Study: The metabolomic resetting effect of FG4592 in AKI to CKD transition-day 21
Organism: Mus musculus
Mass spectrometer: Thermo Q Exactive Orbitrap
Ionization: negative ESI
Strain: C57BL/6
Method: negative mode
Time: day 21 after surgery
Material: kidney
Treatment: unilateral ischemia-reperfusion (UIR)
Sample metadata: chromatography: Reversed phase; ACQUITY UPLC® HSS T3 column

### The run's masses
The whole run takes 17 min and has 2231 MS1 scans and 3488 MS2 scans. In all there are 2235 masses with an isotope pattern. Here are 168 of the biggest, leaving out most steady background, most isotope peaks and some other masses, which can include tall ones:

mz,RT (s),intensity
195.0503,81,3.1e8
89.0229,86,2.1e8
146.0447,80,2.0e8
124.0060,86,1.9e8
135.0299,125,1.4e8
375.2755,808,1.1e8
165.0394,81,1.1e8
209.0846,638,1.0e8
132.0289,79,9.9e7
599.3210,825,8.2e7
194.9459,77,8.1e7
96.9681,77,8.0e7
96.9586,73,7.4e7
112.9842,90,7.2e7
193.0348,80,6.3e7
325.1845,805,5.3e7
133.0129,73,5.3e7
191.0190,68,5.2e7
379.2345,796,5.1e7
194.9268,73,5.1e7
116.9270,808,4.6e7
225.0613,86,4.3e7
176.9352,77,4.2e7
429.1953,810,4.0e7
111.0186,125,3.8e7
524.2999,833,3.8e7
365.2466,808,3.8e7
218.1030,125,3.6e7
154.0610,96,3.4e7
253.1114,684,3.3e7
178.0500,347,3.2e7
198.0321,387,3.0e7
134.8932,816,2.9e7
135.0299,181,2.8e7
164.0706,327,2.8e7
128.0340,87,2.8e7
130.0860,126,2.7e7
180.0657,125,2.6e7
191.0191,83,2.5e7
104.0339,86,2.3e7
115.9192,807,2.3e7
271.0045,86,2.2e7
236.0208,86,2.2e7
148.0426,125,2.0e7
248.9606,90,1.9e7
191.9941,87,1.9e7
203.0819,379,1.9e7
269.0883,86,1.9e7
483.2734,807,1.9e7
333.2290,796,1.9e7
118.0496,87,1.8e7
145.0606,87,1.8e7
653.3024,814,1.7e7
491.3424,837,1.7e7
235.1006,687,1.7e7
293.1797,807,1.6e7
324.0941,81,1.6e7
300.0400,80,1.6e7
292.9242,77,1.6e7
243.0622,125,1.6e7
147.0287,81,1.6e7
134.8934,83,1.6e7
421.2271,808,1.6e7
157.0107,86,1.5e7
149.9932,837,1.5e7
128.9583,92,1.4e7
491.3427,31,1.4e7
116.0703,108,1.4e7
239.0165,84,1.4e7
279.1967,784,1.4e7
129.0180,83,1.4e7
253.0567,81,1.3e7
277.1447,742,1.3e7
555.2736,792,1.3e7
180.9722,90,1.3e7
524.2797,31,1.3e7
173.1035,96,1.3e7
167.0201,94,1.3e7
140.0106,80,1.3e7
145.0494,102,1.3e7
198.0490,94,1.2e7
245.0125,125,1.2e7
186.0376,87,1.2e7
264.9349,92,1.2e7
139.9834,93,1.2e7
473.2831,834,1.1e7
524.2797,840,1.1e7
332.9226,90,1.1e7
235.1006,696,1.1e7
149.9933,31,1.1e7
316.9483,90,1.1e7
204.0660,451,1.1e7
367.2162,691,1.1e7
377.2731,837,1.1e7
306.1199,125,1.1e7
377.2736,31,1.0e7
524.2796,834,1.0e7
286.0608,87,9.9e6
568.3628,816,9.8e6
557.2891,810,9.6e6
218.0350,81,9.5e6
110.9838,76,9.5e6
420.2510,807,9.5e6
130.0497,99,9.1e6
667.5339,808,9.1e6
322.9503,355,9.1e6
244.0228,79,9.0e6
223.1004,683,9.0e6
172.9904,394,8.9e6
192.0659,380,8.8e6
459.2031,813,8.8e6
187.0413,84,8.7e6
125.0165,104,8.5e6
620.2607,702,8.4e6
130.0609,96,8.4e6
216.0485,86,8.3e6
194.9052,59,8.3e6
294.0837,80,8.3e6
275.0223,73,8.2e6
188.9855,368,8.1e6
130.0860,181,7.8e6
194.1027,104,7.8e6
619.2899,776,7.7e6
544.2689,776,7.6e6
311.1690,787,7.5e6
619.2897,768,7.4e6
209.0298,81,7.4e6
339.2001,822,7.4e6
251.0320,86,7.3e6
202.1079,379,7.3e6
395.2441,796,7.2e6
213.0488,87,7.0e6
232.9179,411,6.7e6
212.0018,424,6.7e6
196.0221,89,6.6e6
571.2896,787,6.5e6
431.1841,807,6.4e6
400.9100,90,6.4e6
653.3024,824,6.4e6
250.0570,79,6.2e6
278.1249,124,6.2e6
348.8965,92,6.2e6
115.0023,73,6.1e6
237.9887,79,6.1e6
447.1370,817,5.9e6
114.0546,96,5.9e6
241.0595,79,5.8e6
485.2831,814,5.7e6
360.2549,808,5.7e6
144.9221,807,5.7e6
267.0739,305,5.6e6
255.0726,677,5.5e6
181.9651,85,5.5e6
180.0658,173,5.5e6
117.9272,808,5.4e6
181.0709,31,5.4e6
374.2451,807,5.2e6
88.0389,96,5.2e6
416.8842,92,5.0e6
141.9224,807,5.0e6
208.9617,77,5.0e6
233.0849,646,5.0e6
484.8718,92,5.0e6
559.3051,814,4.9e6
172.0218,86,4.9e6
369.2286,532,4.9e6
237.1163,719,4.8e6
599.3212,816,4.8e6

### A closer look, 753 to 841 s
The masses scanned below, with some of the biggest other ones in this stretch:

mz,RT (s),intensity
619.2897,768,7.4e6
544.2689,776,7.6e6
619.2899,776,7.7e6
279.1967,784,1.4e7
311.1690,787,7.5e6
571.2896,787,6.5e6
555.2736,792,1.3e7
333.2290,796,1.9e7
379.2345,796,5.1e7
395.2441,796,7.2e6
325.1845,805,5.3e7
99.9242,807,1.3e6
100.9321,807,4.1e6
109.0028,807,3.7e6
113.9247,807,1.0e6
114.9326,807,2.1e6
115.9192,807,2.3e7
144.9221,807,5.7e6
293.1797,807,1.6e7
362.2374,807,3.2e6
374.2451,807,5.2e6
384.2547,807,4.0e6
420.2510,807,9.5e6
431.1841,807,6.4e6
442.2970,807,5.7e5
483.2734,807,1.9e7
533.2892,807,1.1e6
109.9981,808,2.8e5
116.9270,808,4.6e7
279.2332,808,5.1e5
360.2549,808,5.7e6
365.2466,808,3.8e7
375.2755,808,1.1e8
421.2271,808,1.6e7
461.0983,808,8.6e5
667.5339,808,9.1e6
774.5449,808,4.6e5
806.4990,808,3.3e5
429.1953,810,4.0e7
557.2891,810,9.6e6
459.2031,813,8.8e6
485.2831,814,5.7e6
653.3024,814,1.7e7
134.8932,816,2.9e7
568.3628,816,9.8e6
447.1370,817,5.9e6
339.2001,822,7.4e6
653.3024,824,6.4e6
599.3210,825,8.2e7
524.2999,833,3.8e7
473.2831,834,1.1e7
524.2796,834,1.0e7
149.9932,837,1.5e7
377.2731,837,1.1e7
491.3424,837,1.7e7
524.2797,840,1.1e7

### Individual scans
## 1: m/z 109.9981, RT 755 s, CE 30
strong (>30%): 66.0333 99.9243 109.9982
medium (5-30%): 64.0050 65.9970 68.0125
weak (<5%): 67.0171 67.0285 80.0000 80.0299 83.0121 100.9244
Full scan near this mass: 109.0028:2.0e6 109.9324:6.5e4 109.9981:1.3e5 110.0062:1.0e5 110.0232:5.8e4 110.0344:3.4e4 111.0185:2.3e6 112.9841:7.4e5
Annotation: Formula: undetermined. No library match. The spectrum may be mixed.

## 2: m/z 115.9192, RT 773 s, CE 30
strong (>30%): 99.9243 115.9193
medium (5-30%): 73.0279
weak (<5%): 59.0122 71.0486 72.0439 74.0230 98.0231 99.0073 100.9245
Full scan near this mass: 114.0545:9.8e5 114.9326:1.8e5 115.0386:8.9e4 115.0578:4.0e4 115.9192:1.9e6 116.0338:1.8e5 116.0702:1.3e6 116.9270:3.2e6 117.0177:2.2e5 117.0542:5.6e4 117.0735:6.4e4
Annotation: Reads as inorganic or metal-containing ion.

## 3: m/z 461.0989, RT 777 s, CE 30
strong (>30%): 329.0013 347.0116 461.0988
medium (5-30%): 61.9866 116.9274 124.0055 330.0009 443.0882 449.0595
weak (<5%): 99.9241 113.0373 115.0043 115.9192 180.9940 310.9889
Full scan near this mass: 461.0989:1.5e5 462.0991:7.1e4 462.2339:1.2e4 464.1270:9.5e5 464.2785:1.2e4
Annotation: Precursor loses H2O to 443.0882. Tentative formulas, best first: C21H21N2O8S-, score 0.13. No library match.

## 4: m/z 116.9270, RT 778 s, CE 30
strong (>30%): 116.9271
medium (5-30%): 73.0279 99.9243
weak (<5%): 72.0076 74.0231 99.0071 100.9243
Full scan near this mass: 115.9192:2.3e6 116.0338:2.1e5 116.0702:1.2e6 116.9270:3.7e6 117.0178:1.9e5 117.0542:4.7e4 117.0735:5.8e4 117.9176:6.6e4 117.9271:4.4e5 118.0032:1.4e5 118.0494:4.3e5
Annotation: Formula: undetermined. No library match.

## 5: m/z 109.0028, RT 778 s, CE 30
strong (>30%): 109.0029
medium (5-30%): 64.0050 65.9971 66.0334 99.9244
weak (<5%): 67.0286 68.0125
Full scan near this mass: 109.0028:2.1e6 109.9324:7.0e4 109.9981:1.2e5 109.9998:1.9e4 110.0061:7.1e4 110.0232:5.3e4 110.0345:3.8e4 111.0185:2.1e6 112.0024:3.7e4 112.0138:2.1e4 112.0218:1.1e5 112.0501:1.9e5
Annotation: Precursor loses HNCO to 65.9971. Formula: undetermined. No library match.

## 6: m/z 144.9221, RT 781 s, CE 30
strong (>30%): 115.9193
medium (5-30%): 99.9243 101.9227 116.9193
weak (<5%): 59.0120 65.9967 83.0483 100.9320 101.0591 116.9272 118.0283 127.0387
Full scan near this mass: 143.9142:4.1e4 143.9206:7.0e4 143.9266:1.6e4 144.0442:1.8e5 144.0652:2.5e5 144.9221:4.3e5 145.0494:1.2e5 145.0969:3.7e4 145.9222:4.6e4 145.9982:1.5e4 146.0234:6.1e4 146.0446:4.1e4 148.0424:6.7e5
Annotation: Reads as inorganic or metal-containing ion.

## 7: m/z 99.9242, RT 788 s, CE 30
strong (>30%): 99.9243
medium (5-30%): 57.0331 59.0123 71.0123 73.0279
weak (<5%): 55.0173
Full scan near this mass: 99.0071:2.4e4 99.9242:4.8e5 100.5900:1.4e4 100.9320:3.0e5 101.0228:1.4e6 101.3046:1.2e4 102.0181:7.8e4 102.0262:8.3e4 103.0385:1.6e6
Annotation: Formula: undetermined. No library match.

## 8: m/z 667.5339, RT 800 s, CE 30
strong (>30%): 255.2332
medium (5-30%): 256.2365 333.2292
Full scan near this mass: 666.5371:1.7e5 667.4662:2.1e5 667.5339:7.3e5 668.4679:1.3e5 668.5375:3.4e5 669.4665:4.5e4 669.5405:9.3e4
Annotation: Tentative formulas, best first: C35H76N2O7P-, score 0.11. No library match.

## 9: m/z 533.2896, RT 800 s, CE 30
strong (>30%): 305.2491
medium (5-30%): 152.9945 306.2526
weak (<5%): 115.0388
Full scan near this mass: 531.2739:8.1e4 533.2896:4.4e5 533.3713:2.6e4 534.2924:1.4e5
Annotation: C26H46O9P-; most likely C26H47O9P as [M-H]-. No structure assigned. Class: Glycerophospholipids.
Peak formulas, by exact mass:
  305.2491 C20H33O2-
  152.9945 C3H6O5P-

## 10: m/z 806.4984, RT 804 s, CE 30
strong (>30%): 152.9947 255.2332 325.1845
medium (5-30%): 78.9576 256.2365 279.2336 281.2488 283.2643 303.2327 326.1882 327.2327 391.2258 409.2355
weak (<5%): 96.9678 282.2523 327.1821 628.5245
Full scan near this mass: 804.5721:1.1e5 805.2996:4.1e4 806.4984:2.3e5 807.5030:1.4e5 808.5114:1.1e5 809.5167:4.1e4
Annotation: Likely the lipid PS 38:6 (C44H74NO10P, [M-H]-).
Peak formulas, by exact mass:
  327.2327 C22H31O2-
  303.2327 C20H31O2-
  283.2643 C18H35O2-
  281.2488 C18H33O2-
  279.2336 C18H31O2-
  255.2332 C16H31O2-
  152.9947 C3H6O5P-
  96.9678 H2O4P-
  78.9576 O3P-

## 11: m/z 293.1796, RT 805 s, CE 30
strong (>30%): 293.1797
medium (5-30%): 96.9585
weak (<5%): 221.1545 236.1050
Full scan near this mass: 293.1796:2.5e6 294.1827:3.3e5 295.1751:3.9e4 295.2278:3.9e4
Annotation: [M-H]- of C14H30O4S; a weak lead is Myristyl sulfate, CCCCCCCCCCCCCCOS(=O)(=O)O or something close to it. Class: Organic sulfuric acids and derivatives.
Peak formulas, by exact mass:
  293.1797 C14H29O4S- precursor
  96.9585 HO4S-

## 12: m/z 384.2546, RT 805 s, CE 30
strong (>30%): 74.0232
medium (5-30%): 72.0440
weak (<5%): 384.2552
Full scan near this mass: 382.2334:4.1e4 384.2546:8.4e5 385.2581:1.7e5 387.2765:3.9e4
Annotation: Likely the lipid FA 22:6 amide of glycine (C24H35NO3, [M-H]-).
Peak formulas, by exact mass:
  384.2552 C24H34NO3- precursor
  74.0232 C2H4NO2-
  72.0440 C3H6NO-

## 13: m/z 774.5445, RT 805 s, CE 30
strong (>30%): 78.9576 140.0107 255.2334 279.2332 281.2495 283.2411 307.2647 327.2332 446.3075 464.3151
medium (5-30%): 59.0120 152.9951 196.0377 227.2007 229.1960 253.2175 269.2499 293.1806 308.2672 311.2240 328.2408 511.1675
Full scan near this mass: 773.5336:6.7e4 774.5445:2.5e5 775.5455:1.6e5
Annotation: Ion formula probably C45H77NO7P-. Class: Glycerophospholipids.
Peak formulas, by exact mass:
  327.2332 C22H31O2-
  307.2647 C20H35O2-
  283.2411 C21H31-
  279.2332 C18H31O2-
  255.2334 C16H31O2-
  253.2175 C16H29O2-
  229.1960 C17H25-
  227.2007 C14H27O2-
  152.9951 C3H6O5P-
  140.0107 C2H7NO4P-
  78.9576 O3P-
  59.0120 C2H3O2-

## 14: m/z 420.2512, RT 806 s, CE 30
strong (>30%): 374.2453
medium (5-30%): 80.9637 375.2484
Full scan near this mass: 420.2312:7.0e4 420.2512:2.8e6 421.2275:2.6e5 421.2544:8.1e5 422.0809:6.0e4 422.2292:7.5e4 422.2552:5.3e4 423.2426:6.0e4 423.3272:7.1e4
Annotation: Ion formula probably C22H34N3O5-.
Peak formulas, by exact mass:
  374.2453 C21H32N3O3- loss of CH2O2

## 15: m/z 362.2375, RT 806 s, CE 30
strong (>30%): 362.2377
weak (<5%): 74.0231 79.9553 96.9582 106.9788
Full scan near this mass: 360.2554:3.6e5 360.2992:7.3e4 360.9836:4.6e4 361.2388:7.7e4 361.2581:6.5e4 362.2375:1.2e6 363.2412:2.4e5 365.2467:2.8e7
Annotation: [M-H]- of C18H37NO4S; probably Tau-C16:0, CCCCCCCCCCCCCCCC(=O)NCCS(=O)(=O)O or a near isomer. Class: Fatty Acyls. A better scan would help confirm this.
Peak formulas, by exact mass:
  362.2377 C18H36NO4S- precursor
  106.9788 C2H3O3S-
  96.9582 HO4S-
  74.0231 C2H4NO2-

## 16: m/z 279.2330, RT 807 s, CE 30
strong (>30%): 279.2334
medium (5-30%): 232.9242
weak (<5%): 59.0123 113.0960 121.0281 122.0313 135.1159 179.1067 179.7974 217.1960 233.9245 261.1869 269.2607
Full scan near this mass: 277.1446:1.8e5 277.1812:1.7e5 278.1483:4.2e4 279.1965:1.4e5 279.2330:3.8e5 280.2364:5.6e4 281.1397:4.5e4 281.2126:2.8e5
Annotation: Comes out with scan 13, whose fragments include this mass, so it may be a piece broken off in the ion source. From this scan alone: Ion formula C18H31O2-; adduct and structure open. May be an in-source fragment.

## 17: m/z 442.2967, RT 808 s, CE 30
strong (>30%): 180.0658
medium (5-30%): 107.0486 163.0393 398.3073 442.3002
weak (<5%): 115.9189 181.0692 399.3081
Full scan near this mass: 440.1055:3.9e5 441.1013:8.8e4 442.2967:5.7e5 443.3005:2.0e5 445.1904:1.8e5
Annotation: A weak lead: FA 18:2 amide of tyrosine, C27H41NO4, [M-H]-.
Peak formulas, by exact mass:
  398.3073 C26H40NO2- loss of CO2
  180.0658 C9H10NO3-
  163.0393 C9H7O3-
  107.0486 C7H7O-

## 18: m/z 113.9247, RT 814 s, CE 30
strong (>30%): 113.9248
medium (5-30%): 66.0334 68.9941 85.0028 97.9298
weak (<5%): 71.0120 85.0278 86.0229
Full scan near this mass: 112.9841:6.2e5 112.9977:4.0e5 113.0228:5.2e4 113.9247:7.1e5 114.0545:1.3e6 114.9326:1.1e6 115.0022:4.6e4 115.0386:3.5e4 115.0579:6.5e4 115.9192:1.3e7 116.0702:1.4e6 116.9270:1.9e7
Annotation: Formula: undetermined. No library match. The spectrum may be mixed.

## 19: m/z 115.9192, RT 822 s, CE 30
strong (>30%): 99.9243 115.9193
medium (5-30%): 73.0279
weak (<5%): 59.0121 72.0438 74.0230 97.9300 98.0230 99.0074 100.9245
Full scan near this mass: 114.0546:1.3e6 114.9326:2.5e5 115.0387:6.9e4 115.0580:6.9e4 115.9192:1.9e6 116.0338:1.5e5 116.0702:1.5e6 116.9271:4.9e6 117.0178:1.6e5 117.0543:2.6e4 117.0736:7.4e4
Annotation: Reads as inorganic or metal-containing ion.

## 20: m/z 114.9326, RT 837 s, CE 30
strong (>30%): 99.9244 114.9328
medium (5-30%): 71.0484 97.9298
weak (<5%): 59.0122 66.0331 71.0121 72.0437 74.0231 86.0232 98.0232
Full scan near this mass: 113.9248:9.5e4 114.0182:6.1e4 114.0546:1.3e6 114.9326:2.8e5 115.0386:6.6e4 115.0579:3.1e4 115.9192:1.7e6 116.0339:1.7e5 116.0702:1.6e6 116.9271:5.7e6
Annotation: Formula: undetermined. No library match.

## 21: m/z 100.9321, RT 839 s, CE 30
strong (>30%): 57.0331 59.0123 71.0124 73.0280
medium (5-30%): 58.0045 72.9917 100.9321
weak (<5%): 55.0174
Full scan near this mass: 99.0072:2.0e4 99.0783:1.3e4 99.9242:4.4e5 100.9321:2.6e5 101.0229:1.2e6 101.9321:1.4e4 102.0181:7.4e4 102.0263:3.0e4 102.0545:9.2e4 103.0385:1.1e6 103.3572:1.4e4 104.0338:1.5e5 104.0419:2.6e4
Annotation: Formula: undetermined. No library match. The spectrum may be mixed.

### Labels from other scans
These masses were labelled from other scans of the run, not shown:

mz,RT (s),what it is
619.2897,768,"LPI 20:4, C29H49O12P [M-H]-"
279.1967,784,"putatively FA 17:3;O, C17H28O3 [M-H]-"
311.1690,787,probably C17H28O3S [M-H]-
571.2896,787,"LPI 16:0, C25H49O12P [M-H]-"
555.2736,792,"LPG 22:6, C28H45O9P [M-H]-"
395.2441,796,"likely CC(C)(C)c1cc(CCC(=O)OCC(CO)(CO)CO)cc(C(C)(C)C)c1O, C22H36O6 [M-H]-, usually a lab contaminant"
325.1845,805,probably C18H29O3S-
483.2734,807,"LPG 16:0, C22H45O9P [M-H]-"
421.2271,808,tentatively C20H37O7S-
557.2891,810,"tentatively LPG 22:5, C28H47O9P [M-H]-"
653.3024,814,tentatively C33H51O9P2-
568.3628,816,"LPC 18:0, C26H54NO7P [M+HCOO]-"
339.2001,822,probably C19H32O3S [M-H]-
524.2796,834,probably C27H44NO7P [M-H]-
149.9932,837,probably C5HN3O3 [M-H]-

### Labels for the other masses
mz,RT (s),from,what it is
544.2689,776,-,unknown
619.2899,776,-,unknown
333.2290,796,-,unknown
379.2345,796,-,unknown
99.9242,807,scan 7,unknown
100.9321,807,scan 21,unknown
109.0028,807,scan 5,unknown
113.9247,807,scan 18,unknown
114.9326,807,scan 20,unknown
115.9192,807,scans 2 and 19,probably an inorganic or metal-containing ion
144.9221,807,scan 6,probably an inorganic or metal-containing ion
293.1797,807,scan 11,"tentatively Myristyl sulfate or an isomer, C14H30O4S [M-H]-, usually a lab contaminant"
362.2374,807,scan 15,"likely Tau-C16:0 or an isomer, C18H37NO4S [M-H]-"
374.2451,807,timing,probably an in-source fragment of the molecule that gives 420.2510 (tentatively C22H34N3O5-)
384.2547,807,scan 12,"likely FA 22:6 amide of glycine, C24H35NO3 [M-H]-"
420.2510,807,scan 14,tentatively C22H34N3O5-
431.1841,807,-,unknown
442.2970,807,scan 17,"tentatively FA 18:2 amide of tyrosine, C27H41NO4 [M-H]-"
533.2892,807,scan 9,probably C26H47O9P [M-H]-
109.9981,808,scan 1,unknown
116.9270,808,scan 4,unknown
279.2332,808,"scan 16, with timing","C18H31O2-, probably an in-source fragment of the molecule that gives 774.5449 (tentatively C45H77NO7P-)"
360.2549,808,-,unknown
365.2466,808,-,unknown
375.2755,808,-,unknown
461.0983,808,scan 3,unknown
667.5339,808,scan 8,unknown
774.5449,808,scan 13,tentatively C45H77NO7P-
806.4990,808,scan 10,"likely PS 38:6, C44H74NO10P [M-H]-"
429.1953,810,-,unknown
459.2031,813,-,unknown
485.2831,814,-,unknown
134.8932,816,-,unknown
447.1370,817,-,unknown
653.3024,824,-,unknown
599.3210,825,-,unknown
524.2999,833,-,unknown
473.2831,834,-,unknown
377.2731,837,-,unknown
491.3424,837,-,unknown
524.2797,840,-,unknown